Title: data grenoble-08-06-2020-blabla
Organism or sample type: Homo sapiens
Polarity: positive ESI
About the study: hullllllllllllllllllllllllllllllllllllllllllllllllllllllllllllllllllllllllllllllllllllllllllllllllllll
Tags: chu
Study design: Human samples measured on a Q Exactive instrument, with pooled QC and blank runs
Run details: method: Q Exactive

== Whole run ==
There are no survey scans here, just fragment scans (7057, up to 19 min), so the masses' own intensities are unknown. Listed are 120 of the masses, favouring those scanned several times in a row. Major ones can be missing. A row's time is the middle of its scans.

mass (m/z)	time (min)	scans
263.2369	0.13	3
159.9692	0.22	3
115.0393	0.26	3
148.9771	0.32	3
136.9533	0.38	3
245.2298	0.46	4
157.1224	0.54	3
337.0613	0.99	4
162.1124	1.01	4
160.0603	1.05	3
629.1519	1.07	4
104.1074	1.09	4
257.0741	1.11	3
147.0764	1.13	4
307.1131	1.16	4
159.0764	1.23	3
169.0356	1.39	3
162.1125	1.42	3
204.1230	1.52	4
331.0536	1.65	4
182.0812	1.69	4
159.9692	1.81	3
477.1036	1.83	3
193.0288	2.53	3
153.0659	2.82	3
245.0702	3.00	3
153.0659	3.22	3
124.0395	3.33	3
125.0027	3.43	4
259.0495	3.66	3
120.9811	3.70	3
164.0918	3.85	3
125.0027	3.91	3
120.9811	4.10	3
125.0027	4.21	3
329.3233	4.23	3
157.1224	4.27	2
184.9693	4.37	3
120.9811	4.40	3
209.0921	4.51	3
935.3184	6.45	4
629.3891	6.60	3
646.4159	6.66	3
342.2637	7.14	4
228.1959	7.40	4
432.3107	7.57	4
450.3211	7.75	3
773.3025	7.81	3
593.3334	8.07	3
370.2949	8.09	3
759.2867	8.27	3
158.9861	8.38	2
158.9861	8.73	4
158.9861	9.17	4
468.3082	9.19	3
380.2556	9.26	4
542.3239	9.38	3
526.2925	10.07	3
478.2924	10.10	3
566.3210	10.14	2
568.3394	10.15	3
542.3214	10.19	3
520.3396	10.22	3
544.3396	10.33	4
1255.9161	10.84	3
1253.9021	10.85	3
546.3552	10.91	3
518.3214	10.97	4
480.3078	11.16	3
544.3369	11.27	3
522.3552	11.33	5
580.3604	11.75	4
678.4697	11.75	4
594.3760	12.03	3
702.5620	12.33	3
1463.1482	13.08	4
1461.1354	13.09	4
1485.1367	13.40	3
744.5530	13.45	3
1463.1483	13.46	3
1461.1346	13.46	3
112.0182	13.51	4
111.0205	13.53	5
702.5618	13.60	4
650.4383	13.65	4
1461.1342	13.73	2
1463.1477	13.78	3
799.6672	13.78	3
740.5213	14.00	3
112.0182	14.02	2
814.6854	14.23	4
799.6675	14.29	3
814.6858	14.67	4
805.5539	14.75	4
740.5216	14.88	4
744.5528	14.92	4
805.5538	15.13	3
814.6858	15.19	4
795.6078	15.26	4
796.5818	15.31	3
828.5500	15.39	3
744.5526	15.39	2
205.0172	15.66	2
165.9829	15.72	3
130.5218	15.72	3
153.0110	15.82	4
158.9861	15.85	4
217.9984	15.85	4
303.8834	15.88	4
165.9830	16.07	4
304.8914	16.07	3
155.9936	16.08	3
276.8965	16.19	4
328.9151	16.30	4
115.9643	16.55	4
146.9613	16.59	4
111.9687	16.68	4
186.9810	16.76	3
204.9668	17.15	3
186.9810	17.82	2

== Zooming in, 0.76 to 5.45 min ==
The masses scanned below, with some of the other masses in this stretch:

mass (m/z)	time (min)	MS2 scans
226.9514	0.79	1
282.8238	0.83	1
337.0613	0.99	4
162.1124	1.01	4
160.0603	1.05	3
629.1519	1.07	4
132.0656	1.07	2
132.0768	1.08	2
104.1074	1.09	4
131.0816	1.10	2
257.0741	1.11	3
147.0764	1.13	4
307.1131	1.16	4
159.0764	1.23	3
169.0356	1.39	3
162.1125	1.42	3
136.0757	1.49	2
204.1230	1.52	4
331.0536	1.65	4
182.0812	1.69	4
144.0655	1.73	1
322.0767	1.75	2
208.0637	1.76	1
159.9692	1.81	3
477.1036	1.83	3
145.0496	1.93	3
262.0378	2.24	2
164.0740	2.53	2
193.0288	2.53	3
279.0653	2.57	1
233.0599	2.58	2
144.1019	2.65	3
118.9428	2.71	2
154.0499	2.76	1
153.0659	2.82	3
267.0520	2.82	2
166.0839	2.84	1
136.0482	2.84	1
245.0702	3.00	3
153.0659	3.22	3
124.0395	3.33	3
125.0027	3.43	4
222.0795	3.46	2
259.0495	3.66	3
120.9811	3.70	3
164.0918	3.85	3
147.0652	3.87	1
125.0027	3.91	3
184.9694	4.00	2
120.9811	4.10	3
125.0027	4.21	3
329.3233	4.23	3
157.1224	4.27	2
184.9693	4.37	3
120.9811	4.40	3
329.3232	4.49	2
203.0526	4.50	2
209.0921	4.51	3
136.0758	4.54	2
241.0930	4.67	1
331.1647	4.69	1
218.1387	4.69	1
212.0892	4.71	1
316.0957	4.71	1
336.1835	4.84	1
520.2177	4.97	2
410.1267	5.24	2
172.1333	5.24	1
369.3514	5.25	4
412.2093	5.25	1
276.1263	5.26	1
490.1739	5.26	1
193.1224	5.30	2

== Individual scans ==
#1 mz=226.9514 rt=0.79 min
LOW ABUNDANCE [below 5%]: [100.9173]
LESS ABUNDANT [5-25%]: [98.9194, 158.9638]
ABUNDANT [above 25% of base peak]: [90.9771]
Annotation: Reads as salt cluster ion.

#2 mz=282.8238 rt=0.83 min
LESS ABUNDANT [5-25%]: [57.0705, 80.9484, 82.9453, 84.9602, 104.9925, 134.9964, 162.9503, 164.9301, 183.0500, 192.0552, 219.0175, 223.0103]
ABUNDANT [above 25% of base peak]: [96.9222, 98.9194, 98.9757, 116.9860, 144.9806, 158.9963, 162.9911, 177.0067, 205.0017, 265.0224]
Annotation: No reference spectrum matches. Formula: undetermined. Low-mass fragments fit 57.0705 C4H9+.

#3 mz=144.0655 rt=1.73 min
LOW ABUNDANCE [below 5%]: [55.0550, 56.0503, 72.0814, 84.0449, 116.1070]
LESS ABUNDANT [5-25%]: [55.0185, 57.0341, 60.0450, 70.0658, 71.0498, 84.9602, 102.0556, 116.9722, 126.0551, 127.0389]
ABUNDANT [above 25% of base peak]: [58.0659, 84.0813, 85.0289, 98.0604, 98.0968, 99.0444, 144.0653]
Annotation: Best ion formula, uncertain: C6H10NO3+.
Fragment ions: 55.0185 = C3H3O+; 55.0550 = C4H7+; 56.0503 = C3H6N+; 57.0341 = C3H5O+; 58.0659 = C3H8N+; 60.0450 = C2H6NO+; 70.0658 = C4H8N+; 71.0498 = C4H7O+; 72.0814 = C4H10N+; 84.0449 = C4H6NO+; 85.0289 = C4H5O2+; 98.0604 = C5H8NO+; 99.0444 = C5H7O2+; 102.0556 = C4H8NO2+; 126.0551 = C6H8NO2+; 127.0389 = C6H7O3+; 144.0653 = precursor

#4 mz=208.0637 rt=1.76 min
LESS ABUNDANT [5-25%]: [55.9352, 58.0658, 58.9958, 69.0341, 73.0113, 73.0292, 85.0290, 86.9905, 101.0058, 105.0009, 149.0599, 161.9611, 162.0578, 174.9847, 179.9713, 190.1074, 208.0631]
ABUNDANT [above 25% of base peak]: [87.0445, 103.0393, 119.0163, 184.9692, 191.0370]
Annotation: The ion is C7H14NO4S+. Class: Carboxylic acids and derivatives.
Fragment ions: 58.0658 = C3H8N+; 58.9958 = C2H3S+; 69.0341 = C4H5O+; 73.0113 = C3H5S+; 73.0292 = C3H5O2+; 85.0290 = C4H5O2+; 86.9905 = C3H3OS+; 87.0445 = C4H7O2+; 101.0058 = C4H5OS+; 103.0393 = C4H7O3+; 105.0009 = C3H5O2S+; 119.0163 = C4H7O2S+; 191.0370 = C7H11O4S+; 208.0631 = precursor

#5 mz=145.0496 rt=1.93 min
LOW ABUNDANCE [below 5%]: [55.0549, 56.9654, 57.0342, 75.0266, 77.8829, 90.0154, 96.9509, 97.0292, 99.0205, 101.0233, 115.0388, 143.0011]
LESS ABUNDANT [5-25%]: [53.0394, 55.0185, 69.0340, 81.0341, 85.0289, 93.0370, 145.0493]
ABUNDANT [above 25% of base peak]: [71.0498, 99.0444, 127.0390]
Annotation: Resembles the [M+H-H2O]+ spectrum of Monomethyl glutaric acid (COC(=O)CCCC(=O)O, m/z 129.0546); the precursor differs by +O. That gives C6H9O4+. Most simply an extra oxygen (hydroxylated or oxidized form), position undetermined. Treat the relationship as a lead only.
Fragment ions: 53.0394 = C4H5+; 55.0185 = C3H3O+; 55.0549 = C4H7+; 57.0342 = C3H5O+; 69.0340 = C4H5O+; 71.0498 = C4H7O+; 81.0341 = C5H5O+; 85.0289 = C4H5O2+; 97.0292 = C5H5O2+; 99.0444 = C5H7O2+; 101.0233 = C4H5O3+; 115.0388 = C5H7O3+; 127.0390 = C6H7O3+; 145.0493 = precursor

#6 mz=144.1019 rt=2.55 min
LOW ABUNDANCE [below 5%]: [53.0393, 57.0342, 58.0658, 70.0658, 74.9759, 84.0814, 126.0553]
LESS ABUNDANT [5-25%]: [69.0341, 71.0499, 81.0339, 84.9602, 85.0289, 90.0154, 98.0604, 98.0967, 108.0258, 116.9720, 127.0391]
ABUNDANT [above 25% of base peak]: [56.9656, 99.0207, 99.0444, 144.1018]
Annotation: The ion is C7H14NO2+.

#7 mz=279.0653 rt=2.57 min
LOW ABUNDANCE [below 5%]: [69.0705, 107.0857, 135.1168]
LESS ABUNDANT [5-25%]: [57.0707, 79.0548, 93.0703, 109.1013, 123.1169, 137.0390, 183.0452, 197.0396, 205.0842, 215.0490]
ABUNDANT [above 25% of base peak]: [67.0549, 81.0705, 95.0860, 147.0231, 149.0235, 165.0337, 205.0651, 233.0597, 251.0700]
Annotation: Level 4: C17H11O4+.
Fragment ions: 149.0235 = C8H5O3+; 183.0452 = C12H7O2+; 205.0651 = C15H9O+; 233.0597 = C16H9O2+

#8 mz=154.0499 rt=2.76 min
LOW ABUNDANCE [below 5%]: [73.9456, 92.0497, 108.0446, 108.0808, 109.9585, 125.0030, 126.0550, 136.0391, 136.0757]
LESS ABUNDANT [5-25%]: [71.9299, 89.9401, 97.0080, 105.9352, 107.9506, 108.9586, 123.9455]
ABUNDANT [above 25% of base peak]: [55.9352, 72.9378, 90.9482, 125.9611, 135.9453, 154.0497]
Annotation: Best ion formula, uncertain: C7H8NO3+. Some main peaks are unassigned, so the spectrum may be mixed.

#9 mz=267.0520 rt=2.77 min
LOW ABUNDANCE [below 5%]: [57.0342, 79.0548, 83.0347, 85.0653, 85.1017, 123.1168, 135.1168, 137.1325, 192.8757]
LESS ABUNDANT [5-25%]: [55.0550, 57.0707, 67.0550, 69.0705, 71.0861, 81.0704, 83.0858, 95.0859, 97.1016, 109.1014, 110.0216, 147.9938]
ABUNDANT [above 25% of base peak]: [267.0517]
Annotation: [M+Na]+ of C8H12N4O3S; best candidate, uncertain: CON=C(C(=O)NCCO)c1csc(N)n1. Another ion of the same compound would help confirm this.
Fragment ions: 55.0550 = C4H7+; 57.0342 = C3H5O+; 57.0707 = C4H9+; 67.0550 = C5H7+; 69.0705 = C5H9+; 71.0861 = C5H11+; 79.0548 = C6H7+; 81.0704 = C6H9+; 83.0858 = C6H11+; 85.0653 = C5H9O+; 110.0216 = C3H5NNaO2+; 147.9938 = C4H3N3NaS+; 267.0517 = precursor

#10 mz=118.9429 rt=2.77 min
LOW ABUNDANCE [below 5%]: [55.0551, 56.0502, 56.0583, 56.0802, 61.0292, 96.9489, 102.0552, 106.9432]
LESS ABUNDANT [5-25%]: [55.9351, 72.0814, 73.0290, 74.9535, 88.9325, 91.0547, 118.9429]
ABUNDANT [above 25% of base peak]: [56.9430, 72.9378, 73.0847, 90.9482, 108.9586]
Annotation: Reads as inorganic or metal-containing ion.

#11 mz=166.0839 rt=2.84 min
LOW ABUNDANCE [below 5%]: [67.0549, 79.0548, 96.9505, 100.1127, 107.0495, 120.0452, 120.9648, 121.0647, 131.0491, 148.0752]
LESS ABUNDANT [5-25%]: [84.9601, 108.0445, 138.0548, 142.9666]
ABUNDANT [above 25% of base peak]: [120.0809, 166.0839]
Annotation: Best ion formula, uncertain: C7H13NNaO2+. Another ion of the same compound would help confirm this.

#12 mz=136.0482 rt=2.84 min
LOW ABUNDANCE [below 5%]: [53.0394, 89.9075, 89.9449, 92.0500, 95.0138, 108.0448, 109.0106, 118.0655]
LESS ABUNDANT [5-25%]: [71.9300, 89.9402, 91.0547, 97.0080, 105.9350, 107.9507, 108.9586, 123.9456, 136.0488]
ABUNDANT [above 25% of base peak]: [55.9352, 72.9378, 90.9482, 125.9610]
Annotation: Reads as inorganic or metal-containing ion.

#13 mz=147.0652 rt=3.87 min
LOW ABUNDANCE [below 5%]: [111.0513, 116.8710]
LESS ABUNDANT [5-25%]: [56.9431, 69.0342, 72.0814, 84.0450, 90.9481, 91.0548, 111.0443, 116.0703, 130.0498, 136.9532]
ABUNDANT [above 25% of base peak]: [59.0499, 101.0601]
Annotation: Likely formula C6H10O4 ([M+H]+, ion C6H11O4+).
Structure candidates for C6H10O4 [M+H]+, most likely first: adipic acid, O=C(O)CCCCC(=O)O: 23%; 3-Methylglutaric acid, CC(CC(=O)O)CC(=O)O: 7%; 2-Methylglutaric acid, CC(CCC(=O)O)C(=O)O: 5%; 3-hydroxy-3-methyl-4-oxopentanoic acid, CC(=O)C(C)(O)CC(=O)O: 3%; not listed: 62%
Fragment ions: 59.0499 = C3H7O+; 69.0342 = C4H5O+; 101.0601 = C5H9O2+; 111.0443 = C6H7O2+

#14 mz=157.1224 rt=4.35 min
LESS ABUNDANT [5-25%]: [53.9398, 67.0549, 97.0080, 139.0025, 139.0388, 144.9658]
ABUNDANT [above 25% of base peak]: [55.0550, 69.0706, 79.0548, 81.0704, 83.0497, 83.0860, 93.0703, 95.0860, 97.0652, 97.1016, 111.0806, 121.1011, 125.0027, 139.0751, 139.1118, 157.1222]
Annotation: Likely formula C9H16O2 ([M+H]+, ion C9H17O2+).
Fragment ions: 55.0550 = C4H7+; 67.0549 = C5H7+; 69.0706 = C5H9+; 79.0548 = C6H7+; 81.0704 = C6H9+; 83.0497 = C5H7O+; 83.0860 = C6H11+; 93.0703 = C7H9+; 95.0860 = C7H11+; 97.0652 = C6H9O+; 97.1016 = C7H13+; 111.0806 = C7H11O+; 121.1011 = C9H13+; 139.1118 = C9H15O+; 157.1222 = precursor

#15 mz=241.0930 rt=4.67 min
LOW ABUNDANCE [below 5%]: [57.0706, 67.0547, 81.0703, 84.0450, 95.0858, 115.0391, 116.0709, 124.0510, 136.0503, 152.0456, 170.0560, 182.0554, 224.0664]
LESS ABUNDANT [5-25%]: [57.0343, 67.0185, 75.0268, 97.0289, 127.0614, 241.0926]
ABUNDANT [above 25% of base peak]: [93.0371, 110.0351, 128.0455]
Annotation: The ion is C9H13N4O4+.
Structure candidates, most likely first: Acadesine, NC(=O)c1ncn(C2OC(CO)C(O)C2O)c1N as [M+H-H2O]+: 26%; NC(=O)c1ncn(C2=CC(O)C(CO)O2)c1N as [M+H]+ (in silico): 5%; NC(=O)c1ncn(C2OC(CO)=CC2O)c1N as [M+H]+ (in silico): 4%; NC(=O)c1ncn(C2OC(CO)C3OC32)c1N as [M+H]+ (in silico): 4%; C=C1OC(n2cnc(C(N)=O)c2N)C(O)C1O as [M+H]+ (in silico): 3%; not listed: 58%
Fragment ions: 57.0343 = C3H5O+; 67.0185 = C4H3O+; 97.0289 = C5H5O2+; 110.0351 = C4H4N3O+; 127.0614 = C4H7N4O+; 128.0455 = C4H6N3O2+; 136.0503 = C6H6N3O+; 152.0456 = C6H6N3O2+; 224.0664 = C9H10N3O4+; 241.0926 = precursor

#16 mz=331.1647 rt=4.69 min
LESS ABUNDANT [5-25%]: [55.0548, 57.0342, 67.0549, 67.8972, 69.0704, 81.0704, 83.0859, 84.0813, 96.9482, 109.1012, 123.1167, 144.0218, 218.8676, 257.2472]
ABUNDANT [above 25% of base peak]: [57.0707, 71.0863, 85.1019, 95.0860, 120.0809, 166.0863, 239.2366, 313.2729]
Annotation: The ion is C18H23N2O4+. Class: Carboxylic acids and derivatives.
Fragment ions: 55.0548 = C4H7+; 57.0342 = C3H5O+; 57.0707 = C4H9+; 67.0549 = C5H7+; 69.0704 = C5H9+; 71.0863 = C5H11+; 81.0704 = C6H9+; 83.0859 = C6H11+; 84.0813 = C5H10N+; 85.1019 = C6H13+; 95.0860 = C7H11+; 109.1012 = C8H13+; 120.0809 = C8H10N+; 123.1167 = C9H15+; 166.0863 = C9H12NO2+

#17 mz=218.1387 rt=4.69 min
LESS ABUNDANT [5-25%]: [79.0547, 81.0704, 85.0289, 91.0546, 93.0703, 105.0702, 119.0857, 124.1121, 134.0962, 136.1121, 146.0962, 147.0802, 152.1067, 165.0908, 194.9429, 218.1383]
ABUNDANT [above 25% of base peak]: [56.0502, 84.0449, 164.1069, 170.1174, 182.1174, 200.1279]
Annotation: The ion is C10H20NO4+.
Fragment ions: 56.0502 = C3H6N+; 79.0547 = C6H7+; 81.0704 = C6H9+; 84.0449 = C4H6NO+; 85.0289 = C4H5O2+; 91.0546 = C7H7+; 93.0703 = C7H9+; 105.0702 = C8H9+; 119.0857 = C9H11+; 124.1121 = C8H14N+; 134.0962 = C9H12N+; 136.1121 = C9H14N+; 146.0962 = C10H12N+; 147.0802 = C10H11O+; 152.1067 = C9H14NO+; 164.1069 = C10H14NO+; 165.0908 = C10H13O2+; 170.1174 = C9H16NO2+; 182.1174 = C10H16NO2+; 200.1279 = C10H18NO3+; 218.1383 = precursor

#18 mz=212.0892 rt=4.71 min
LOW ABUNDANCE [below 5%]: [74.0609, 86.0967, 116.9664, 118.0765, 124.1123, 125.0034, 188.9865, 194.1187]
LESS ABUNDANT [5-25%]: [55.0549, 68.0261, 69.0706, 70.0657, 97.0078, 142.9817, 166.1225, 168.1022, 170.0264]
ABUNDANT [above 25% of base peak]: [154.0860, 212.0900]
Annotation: Best ion formula, uncertain: C8H15NNaO4+. Another ion of the same compound would help confirm this.
Fragment ions: 55.0549 = C4H7+; 69.0706 = C5H9+; 70.0657 = C4H8N+; 74.0609 = C3H8NO+; 86.0967 = C5H12N+; 154.0860 = C8H12NO2+; 212.0900 = precursor

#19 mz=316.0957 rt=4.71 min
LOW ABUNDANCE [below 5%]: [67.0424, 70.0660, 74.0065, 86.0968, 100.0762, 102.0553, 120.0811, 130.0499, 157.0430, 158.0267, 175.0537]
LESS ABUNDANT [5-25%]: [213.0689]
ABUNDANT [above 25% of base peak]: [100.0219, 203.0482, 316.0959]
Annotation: Likely formula C12H17N3O5S ([M+H]+, ion C12H18N3O5S+). Class: Carboxylic acids and derivatives.
Fragment ions: 100.0219 = C4H6NS+; 203.0482 = C7H11N2O3S+; 316.0959 = precursor

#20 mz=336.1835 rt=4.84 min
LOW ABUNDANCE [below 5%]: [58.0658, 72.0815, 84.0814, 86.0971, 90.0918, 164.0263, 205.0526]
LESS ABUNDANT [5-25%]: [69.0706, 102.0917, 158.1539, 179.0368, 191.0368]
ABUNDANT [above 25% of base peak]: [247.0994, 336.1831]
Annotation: The ion is C18H27ClN3O+.

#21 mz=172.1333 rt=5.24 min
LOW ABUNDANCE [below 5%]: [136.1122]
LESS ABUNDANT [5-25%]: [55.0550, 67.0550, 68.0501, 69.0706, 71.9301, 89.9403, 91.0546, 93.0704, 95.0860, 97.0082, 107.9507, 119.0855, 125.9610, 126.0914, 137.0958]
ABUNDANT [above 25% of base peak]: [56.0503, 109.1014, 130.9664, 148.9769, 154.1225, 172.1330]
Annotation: Likely formula C9H17NO2 ([M+H]+, ion C9H18NO2+).
Structure candidates for C9H17NO2 [M+H]+, most likely first: gabapentin, NCC1(CC(=O)O)CCCCC1: 34%; not listed: 66%
Fragment ions: 55.0550 = C4H7+; 56.0503 = C3H6N+; 67.0550 = C5H7+; 68.0501 = C4H6N+; 69.0706 = C5H9+; 91.0546 = C7H7+; 93.0704 = C7H9+; 95.0860 = C7H11+; 109.1014 = C8H13+; 119.0855 = C9H11+; 126.0914 = C7H12NO+; 136.1122 = C9H14N+; 137.0958 = C9H13O+; 154.1225 = C9H16NO+; 172.1330 = precursor

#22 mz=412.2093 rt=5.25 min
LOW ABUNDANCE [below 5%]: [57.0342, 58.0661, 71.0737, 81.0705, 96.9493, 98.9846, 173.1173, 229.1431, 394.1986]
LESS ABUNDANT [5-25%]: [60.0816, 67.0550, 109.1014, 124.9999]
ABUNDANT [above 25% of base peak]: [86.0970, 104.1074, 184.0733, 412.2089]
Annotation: Tentatively the lipid LPC 9:1;O (C17H34NO8P, [M+H]+).
Fragment ions: 60.0816 = C3H10N+; 67.0550 = C5H7+; 86.0970 = C5H12N+; 104.1074 = C5H14NO+; 109.1014 = C8H13+; 124.9999 = C2H6O4P+; 184.0733 = C5H15NO4P+; 412.2089 = precursor

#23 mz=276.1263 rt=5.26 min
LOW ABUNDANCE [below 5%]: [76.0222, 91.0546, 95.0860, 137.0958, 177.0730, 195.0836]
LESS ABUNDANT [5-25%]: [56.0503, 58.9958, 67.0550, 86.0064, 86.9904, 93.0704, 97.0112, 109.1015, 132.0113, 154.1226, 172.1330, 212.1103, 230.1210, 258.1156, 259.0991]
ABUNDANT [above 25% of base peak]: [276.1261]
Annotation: [M+H]+ of C12H21NO4S; best candidate, uncertain: 2-(7-carboxyheptyl)-1,3-thiazolidine-4-carboxylic acid, O=C(O)CCCCCCCC1NC(C(=O)O)CS1. Class: Carboxylic acids and derivatives.
Structure candidates for C12H21NO4S [M+H]+, most likely first: 2-(7-carboxyheptyl)-1,3-thiazolidine-4-carboxylic acid, O=C(O)CCCCCCCC1NC(C(=O)O)CS1: 68%; not listed: 32%
Fragment ions: 56.0503 = C3H6N+; 58.9958 = C2H3S+; 67.0550 = C5H7+; 76.0222 = C2H6NS+; 86.0064 = C3H4NS+; 86.9904 = C3H3OS+; 91.0546 = C7H7+; 93.0704 = C7H9+; 95.0860 = C7H11+; 97.0112 = C5H5S+; 109.1015 = C8H13+; 132.0113 = C4H6NO2S+; 137.0958 = C9H13O+; 154.1226 = C9H16NO+; 172.1330 = C9H18NO2+; 177.0730 = C11H13S+; 195.0836 = C11H15OS+; 212.1103 = C11H18NOS+; 230.1210 = C11H20NO2S+; 276.1261 = precursor

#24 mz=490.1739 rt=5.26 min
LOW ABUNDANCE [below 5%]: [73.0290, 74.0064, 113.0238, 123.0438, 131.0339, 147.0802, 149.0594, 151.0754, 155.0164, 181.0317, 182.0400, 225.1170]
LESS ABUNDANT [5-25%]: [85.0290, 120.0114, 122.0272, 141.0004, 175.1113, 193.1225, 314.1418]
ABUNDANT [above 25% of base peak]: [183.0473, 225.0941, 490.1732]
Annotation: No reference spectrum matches. Formula: undetermined. Low-mass fragments fit 113.0238 C5H5O3+, 85.0290 C4H5O2+.

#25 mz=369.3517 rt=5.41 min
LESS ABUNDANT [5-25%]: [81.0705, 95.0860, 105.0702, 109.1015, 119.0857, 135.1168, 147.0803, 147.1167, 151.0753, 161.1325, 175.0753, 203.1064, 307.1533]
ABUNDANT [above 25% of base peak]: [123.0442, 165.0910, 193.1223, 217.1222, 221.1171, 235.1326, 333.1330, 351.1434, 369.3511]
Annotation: The ion is C27H45+. This scan alone may not settle the call. Some main peaks are unassigned, so the spectrum may be mixed.

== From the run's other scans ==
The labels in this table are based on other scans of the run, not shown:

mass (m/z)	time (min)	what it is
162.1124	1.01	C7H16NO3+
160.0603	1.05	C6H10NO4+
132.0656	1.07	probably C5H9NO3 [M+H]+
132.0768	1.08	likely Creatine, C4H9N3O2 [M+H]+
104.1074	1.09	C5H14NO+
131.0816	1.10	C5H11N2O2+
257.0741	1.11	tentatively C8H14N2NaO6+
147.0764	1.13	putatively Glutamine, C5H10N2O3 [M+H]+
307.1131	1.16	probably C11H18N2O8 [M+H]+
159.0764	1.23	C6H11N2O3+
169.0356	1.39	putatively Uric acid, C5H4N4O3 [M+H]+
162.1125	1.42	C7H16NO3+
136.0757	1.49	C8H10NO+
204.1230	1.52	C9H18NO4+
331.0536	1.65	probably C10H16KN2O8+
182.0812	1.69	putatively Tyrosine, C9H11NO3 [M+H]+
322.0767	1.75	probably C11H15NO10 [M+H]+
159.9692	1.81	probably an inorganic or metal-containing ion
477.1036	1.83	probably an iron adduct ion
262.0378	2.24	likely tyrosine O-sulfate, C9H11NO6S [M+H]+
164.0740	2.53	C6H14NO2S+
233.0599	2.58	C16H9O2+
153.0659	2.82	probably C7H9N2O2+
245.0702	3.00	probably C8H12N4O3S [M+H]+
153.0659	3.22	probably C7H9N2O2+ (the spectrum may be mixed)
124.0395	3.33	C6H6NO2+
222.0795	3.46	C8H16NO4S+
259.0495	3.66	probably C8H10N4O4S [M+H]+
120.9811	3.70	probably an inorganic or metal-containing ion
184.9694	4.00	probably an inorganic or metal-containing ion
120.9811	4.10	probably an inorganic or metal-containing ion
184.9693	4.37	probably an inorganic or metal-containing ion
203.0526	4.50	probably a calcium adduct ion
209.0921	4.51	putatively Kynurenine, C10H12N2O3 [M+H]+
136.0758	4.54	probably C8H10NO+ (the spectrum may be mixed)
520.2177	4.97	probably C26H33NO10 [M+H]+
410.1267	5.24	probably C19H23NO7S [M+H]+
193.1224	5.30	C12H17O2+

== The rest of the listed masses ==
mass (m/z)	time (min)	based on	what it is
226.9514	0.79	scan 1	probably a salt cluster ion
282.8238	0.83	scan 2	not assigned
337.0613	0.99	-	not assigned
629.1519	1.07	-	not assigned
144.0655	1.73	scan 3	tentatively C6H10NO3+
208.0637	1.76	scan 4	C7H14NO4S+
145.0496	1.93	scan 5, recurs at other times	C6H9O4+ (perhaps background, or a peak's tail)
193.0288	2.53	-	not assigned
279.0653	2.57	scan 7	C17H11O4+
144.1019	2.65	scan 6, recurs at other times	probably C7H14NO2+ (perhaps background, or a peak's tail)
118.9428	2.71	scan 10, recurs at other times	probably an inorganic or metal-containing ion (perhaps background, or a peak's tail)
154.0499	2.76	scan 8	tentatively C7H8NO3+ (the spectrum may be mixed)
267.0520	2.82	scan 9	tentatively CON=C(C(=O)NCCO)c1csc(N)n1, C8H12N4O3S [M+Na]+
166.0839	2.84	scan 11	tentatively C7H13NNaO2+
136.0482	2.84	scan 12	probably an inorganic or metal-containing ion
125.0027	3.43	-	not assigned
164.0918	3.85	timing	probably [M+NH4]+ of the molecule that gives 147.0652 (C6H10O4)
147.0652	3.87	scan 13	probably C6H10O4 [M+H]+
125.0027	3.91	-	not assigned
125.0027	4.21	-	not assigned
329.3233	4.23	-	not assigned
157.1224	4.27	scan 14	probably C9H16O2 [M+H]+
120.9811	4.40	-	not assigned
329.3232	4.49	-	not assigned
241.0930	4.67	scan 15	C9H13N4O4+
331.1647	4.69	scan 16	C18H23N2O4+
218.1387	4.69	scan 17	C10H20NO4+
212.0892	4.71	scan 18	tentatively C8H15NNaO4+
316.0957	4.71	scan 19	probably C12H17N3O5S [M+H]+
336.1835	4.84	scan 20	probably C18H27ClN3O+
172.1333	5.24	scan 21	probably C9H17NO2 [M+H]+
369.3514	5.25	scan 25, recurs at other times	probably C27H45+ (the spectrum may be mixed) (perhaps background, or a peak's tail)
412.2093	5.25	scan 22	tentatively LPC 9:1;O, C17H34NO8P [M+H]+
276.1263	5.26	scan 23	tentatively 2-(7-carboxyheptyl)-1,3-thiazolidine-4-carboxylic acid, C12H21NO4S [M+H]+
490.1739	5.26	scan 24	not assigned

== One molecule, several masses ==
- At 3.87 min, 2 masses probably come from one molecule, C6H10O4: 147.0652 [M+H]+ and 164.0918 [M+NH4]+.